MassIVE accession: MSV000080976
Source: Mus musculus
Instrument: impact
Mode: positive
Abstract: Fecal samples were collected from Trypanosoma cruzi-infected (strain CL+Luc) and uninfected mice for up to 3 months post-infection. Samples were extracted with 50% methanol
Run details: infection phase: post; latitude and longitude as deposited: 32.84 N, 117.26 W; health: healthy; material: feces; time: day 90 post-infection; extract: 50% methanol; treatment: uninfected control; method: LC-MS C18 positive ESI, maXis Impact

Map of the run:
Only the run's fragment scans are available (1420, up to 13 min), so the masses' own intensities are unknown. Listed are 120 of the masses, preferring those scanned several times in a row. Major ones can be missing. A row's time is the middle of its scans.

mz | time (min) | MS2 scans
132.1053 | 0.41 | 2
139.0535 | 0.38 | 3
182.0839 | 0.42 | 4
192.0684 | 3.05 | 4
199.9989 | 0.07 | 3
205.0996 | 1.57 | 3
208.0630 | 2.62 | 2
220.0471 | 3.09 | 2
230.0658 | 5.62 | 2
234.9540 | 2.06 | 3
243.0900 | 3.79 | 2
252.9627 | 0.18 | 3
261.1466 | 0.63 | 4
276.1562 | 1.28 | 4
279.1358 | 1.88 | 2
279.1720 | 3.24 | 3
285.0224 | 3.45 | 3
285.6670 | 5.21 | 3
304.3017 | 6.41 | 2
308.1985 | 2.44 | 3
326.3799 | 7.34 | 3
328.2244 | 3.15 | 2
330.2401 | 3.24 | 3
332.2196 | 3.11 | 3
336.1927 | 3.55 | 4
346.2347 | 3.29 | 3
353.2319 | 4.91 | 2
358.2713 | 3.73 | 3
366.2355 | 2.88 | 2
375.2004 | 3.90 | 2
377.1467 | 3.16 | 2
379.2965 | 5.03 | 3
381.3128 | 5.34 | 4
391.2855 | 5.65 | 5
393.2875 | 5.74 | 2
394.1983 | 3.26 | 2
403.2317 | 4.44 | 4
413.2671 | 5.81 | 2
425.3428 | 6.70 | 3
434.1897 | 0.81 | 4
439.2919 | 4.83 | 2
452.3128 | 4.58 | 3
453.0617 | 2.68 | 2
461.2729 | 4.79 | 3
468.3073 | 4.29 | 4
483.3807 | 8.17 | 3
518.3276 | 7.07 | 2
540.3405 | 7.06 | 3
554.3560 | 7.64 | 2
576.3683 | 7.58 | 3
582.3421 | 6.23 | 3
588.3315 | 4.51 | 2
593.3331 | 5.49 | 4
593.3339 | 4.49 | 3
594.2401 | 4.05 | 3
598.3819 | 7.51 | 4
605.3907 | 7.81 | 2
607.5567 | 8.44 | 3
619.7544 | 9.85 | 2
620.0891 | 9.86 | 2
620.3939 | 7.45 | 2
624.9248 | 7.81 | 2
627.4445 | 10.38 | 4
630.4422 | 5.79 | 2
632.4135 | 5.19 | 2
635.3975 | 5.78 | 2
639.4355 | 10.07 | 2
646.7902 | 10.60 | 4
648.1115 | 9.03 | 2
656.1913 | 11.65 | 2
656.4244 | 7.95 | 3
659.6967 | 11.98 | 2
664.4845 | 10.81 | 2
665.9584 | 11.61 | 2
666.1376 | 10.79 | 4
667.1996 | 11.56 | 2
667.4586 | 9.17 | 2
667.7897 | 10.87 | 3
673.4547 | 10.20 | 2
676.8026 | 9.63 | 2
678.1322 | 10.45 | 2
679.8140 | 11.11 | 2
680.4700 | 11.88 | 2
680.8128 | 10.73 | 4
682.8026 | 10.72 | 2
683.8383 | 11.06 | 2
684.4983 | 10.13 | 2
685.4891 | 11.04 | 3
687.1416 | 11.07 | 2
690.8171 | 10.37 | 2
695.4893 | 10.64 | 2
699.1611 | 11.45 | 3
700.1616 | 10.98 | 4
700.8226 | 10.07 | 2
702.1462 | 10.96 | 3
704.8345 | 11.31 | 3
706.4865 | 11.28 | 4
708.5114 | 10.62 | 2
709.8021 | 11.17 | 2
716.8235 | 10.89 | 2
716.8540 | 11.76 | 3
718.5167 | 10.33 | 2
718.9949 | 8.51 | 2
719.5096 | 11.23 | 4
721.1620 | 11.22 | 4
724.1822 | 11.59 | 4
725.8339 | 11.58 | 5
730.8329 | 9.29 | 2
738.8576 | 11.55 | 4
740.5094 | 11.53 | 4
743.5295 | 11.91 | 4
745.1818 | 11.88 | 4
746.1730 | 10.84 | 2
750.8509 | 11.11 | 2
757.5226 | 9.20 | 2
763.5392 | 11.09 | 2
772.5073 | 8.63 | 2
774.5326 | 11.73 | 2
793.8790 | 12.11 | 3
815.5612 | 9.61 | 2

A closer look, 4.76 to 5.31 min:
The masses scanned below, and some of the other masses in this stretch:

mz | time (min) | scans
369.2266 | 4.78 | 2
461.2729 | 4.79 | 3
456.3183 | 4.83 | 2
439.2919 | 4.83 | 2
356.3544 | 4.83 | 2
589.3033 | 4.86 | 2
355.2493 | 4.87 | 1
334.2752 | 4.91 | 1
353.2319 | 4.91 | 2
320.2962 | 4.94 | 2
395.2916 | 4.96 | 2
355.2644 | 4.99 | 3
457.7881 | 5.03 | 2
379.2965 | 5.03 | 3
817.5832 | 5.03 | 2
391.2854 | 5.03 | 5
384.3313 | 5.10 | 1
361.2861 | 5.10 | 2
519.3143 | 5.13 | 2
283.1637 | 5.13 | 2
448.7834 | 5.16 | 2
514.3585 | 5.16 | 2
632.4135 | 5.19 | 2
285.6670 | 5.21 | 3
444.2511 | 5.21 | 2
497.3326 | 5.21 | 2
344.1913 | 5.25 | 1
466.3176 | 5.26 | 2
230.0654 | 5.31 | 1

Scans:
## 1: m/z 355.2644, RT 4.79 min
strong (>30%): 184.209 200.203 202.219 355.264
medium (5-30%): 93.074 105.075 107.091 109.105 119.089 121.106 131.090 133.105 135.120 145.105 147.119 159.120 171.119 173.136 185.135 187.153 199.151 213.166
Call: Ion formula C24H35O2+; adduct and structure open. A better scan would help confirm this. Much of the strong signal is not assigned to this ion.

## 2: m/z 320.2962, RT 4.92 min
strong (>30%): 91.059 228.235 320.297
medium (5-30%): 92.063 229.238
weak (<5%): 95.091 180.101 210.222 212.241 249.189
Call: Likely formula C21H38NO ([M]+, ion C21H38NO+). Likely class: Benzene and substituted derivatives.
Annotated peaks: 228.235 C14H30NO+ (loss of C7H8) | 320.297 C21H38NO+ precursor
Candidates for C21H38NO [M]+, with the chance of each: 0.46 benzyl-(12-hydroxydodecyl)-dimethylazanium, C[N+](C)(CCCCCCCCCCCCO)Cc1ccccc1 | 0.17 benzyl-(2-hydroxydodecyl)-dimethylazanium, CCCCCCCCCCC(O)C[N+](C)(C)Cc1ccccc1 | 0.37 not listed

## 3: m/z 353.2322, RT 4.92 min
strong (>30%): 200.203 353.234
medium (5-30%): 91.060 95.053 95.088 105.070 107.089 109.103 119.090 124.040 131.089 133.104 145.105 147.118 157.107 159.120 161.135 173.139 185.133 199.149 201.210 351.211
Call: Tentative composition C20H33O5+. Much of the strong signal is not assigned to this ion.

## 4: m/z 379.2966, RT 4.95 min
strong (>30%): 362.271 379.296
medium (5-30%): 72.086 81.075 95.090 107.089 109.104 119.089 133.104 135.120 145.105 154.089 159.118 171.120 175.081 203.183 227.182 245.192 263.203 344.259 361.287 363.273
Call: Tentative composition C22H39N2O3+.

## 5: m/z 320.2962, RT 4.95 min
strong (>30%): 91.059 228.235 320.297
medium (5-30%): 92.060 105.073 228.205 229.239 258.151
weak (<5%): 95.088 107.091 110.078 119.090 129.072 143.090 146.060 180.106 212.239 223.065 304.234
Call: Ion formula C21H38NO+; adduct and structure open. Likely class: Benzene and substituted derivatives. A better scan would help confirm this.
Annotated peaks: 212.239 C14H30N+ (loss of C7H8O) | 228.235 C14H30NO+ (loss of C7H8) | 320.297 C21H38NO+ precursor
Candidates for C21H38NO [M]+, with the chance of each: 0.16 benzyl-(2-hydroxydodecyl)-dimethylazanium, CCCCCCCCCCC(O)C[N+](C)(C)Cc1ccccc1 | 0.10 benzyl-(12-hydroxydodecyl)-dimethylazanium, C[N+](C)(CCCCCCCCCCCCO)Cc1ccccc1 | 0.04 benzyl-(11-hydroxydodecyl)-dimethylazanium, CC(O)CCCCCCCCCC[N+](C)(C)Cc1ccccc1 | 0.70 not listed

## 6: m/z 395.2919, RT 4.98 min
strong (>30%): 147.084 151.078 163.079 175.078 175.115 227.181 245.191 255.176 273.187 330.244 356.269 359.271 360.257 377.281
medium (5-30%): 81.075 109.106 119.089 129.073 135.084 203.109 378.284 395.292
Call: Ion formula C22H39N2O4+; adduct and structure open. A better scan would help confirm this.

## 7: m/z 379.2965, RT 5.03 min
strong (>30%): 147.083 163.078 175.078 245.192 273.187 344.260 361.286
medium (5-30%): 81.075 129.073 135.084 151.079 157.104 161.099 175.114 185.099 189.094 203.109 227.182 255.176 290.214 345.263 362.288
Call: Tentative composition C22H39N2O3+.
Annotated peaks: 157.104 C12H13+ | 161.099 C11H13O+ | 163.078 C10H11O2+ | 175.078 C11H11O2+ | 175.114 C12H15O+ | 185.099 C13H13O+ | 189.094 C12H13O2+ | 203.109 C13H15O2+ | 245.192 C17H25O+ (loss of C5H14N2O2) | 290.214 C18H28NO2+ (loss of C4H11NO) | 344.260 C22H34NO2+ (loss of H2O + NH3) | 361.286 C22H37N2O2+ (loss of H2O)

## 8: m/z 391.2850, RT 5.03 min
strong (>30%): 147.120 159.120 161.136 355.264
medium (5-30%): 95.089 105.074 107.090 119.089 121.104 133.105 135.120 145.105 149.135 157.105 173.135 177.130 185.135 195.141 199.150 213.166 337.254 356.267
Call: Ion formula C24H39O4+; adduct and structure open. A better scan would help confirm this. Much of the strong signal is not assigned to this ion.

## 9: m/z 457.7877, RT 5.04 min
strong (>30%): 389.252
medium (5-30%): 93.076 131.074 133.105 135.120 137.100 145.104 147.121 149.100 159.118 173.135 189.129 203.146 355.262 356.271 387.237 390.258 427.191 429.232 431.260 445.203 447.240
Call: No confident match or formula.

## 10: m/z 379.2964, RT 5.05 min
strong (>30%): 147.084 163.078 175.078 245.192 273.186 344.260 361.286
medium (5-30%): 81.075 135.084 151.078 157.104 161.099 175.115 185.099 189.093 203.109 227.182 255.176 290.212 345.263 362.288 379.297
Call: Likely formula C22H38N2O3 ([M+H]+, ion C22H39N2O3+).
Annotated peaks: 161.099 C11H13O+ | 175.078 C11H11O2+ | 175.115 C12H15O+ | 185.099 C13H13O+ | 189.093 C12H13O2+ | 203.109 C13H15O2+ | 245.192 C17H25O+ (loss of C5H14N2O2) | 290.212 C18H28NO2+ (loss of C4H11NO) | 344.260 C22H34NO2+ (loss of H2O + NH3) | 361.286 C22H37N2O2+ (loss of H2O) | 379.297 C22H39N2O3+ precursor

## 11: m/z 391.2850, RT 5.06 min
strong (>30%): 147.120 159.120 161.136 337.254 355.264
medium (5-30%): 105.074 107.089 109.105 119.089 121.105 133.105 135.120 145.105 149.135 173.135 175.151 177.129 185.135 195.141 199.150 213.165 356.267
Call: Ion formula C24H39O4+; adduct and structure open. A better scan would help confirm this. Much of the strong signal is not assigned to this ion.

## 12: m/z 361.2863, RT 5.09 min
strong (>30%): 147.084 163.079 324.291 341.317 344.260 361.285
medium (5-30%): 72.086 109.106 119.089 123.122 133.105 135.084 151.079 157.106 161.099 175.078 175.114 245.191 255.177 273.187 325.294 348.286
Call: Ion formula C22H37N2O2+; adduct and structure open. A better scan would help confirm this. Much of the strong signal is not assigned to this ion.

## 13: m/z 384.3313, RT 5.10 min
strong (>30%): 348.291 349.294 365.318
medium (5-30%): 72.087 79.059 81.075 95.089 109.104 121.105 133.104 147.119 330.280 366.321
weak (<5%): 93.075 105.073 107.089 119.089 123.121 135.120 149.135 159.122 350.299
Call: Likely formula C22H42N2O3 ([M+H]+, ion C22H43N2O3+). What was isolated is the M+1 isotope of that ion.

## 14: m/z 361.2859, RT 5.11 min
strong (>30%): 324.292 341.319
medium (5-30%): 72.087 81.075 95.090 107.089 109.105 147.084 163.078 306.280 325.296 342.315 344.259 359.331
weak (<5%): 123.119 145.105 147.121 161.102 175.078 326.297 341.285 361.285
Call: Ion formula C22H37N2O2+; adduct and structure open. A better scan would help confirm this. Much of the strong signal is not assigned to this ion.

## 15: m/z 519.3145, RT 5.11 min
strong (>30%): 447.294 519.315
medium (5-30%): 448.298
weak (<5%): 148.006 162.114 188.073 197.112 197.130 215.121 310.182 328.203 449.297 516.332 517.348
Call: Likely formula C24H48O10 ([M+Na]+, ion C24H48NaO10+). This ion alone may not settle the call.
Annotated peaks: 447.294 C21H44NaO8+ (loss of C3H4O2) | 519.315 C24H48NaO10+ precursor

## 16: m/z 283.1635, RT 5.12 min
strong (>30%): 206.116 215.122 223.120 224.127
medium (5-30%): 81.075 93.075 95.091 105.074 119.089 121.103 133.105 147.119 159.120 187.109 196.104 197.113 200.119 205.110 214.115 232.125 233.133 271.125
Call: No confident match or formula.

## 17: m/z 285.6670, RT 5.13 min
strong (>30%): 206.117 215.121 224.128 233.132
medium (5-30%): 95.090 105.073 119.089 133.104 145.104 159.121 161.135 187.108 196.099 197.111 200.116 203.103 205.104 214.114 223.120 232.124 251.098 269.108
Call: No confident match or formula.

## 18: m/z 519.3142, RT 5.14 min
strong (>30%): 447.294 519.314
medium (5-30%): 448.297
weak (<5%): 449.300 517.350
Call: Likely formula C24H48O10 ([M+Na]+, ion C24H48NaO10+). Likely class: Carboxylic acids and derivatives.
Annotated peaks: 447.294 C21H44NaO8+ (loss of C3H4O2) | 519.314 C24H48NaO10+ precursor
Candidates for C24H48O10 [M+Na]+, with the chance of each: 0.22 CC(O)COC(C)COC(C)COC(C)COC(C)COC(C)COC(C)COCCC(=O)O | 0.04 CC(O)COC(C)COC(C)COC(C)COC(C)COC(C)COC(C)COC(C)C(=O)O (in silico) | 0.03 CCCCCCCOCCOCCOCCOCCOCCOCCOCCOCCC(=O)O | 0.03 CC(CO)OCC(C)OCC(C)OCC(C)OCC(C)OCC(C)OCC(C)OCCC(=O)O (in silico) | 0.68 not listed

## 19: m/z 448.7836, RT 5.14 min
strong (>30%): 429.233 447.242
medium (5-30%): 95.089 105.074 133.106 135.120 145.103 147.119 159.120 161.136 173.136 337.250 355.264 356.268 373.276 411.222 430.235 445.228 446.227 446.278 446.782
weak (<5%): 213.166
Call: Unassigned.

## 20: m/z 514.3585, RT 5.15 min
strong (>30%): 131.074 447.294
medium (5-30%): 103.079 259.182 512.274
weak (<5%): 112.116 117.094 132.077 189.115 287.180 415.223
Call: Comes out with scan 15, and the two masses fit one molecule, C24H48O10, as [M+Na]+ there and [M+NH4]+ here. That would make the ion C24H52NO10+.

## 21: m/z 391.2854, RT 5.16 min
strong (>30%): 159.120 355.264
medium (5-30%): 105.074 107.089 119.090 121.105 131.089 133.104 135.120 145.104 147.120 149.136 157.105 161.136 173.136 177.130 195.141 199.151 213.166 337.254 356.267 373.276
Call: Ion formula C24H39O4+; adduct and structure open. A better scan would help confirm this. Much of the strong signal is not assigned to this ion.

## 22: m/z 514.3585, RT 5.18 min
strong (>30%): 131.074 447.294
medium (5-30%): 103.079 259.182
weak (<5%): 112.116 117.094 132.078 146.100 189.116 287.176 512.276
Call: Comes out with scan 15, and the two masses fit one molecule, C24H48O10, as [M+Na]+ there and [M+NH4]+ here. That would make the ion C24H52NO10+.

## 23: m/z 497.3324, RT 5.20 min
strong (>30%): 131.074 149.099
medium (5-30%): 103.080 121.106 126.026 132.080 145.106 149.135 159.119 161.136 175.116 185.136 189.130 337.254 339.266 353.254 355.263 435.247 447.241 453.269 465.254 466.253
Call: Tentative composition C24H49O10+. This ion alone may not settle the call. Much of the strong signal is not assigned to this ion.

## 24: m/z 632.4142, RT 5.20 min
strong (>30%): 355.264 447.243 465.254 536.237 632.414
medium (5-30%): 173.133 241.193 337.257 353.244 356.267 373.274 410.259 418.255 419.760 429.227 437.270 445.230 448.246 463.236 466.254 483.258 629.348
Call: No confident match or formula.

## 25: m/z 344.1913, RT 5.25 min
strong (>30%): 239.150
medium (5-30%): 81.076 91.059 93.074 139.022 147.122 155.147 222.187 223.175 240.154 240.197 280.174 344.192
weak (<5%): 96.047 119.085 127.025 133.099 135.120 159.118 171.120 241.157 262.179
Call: Tentative formulas, best first: C17H30NO4S+ 0.12.

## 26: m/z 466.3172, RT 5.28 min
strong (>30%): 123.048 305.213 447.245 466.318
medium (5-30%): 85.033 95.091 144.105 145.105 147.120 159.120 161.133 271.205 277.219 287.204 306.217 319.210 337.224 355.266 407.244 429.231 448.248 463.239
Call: Ion formula C26H44NO6+; adduct and structure open.

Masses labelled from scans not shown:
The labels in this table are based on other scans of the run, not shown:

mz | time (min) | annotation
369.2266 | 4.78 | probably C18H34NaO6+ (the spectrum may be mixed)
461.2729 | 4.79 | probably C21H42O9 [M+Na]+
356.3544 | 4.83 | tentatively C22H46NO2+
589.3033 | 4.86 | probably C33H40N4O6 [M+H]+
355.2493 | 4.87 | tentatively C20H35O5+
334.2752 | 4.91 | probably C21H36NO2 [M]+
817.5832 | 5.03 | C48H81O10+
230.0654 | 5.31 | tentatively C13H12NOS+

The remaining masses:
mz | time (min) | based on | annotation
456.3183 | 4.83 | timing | probably [M+NH4]+ of the molecule that gives 461.2729 (C21H42O9)
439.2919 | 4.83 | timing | probably [M+H]+ of the molecule that gives 461.2729 (C21H42O9)
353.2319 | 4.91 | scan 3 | tentatively C20H33O5+ (the spectrum may be mixed)
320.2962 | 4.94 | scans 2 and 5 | probably C21H38NO [M]+
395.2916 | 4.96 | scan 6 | probably C22H39N2O4+
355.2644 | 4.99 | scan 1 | probably C24H35O2+ (the spectrum may be mixed)
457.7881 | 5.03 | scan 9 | unknown
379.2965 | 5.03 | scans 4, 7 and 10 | probably C22H38N2O3 [M+H]+
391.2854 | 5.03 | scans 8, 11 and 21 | probably C24H39O4+ (the spectrum may be mixed)
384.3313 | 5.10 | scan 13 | perhaps an isotope peak of C22H43N2O3+
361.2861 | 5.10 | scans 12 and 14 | probably C22H37N2O2+ (the spectrum may be mixed)
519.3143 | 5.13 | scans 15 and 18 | probably C24H48O10 [M+Na]+
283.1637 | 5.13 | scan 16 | unknown
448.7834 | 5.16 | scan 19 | unknown
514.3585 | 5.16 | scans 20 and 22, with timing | probably [M+NH4]+ of the molecule that gives 519.3143 (C24H48O10)
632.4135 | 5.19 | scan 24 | unknown
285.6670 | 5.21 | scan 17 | unknown
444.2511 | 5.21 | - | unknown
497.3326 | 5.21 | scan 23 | tentatively C24H49O10+ (the spectrum may be mixed)
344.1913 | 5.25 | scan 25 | unknown
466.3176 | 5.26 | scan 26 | probably C26H44NO6+

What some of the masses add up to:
- At 4.79 min, 3 masses probably come from one molecule, C21H42O9: 461.2729 [M+Na]+, 439.2919 [M+H]+ and 456.3183 [M+NH4]+.
- At 5.13 min, 2 masses probably come from one molecule, C24H48O10: 519.3143 [M+Na]+ and 514.3585 [M+NH4]+.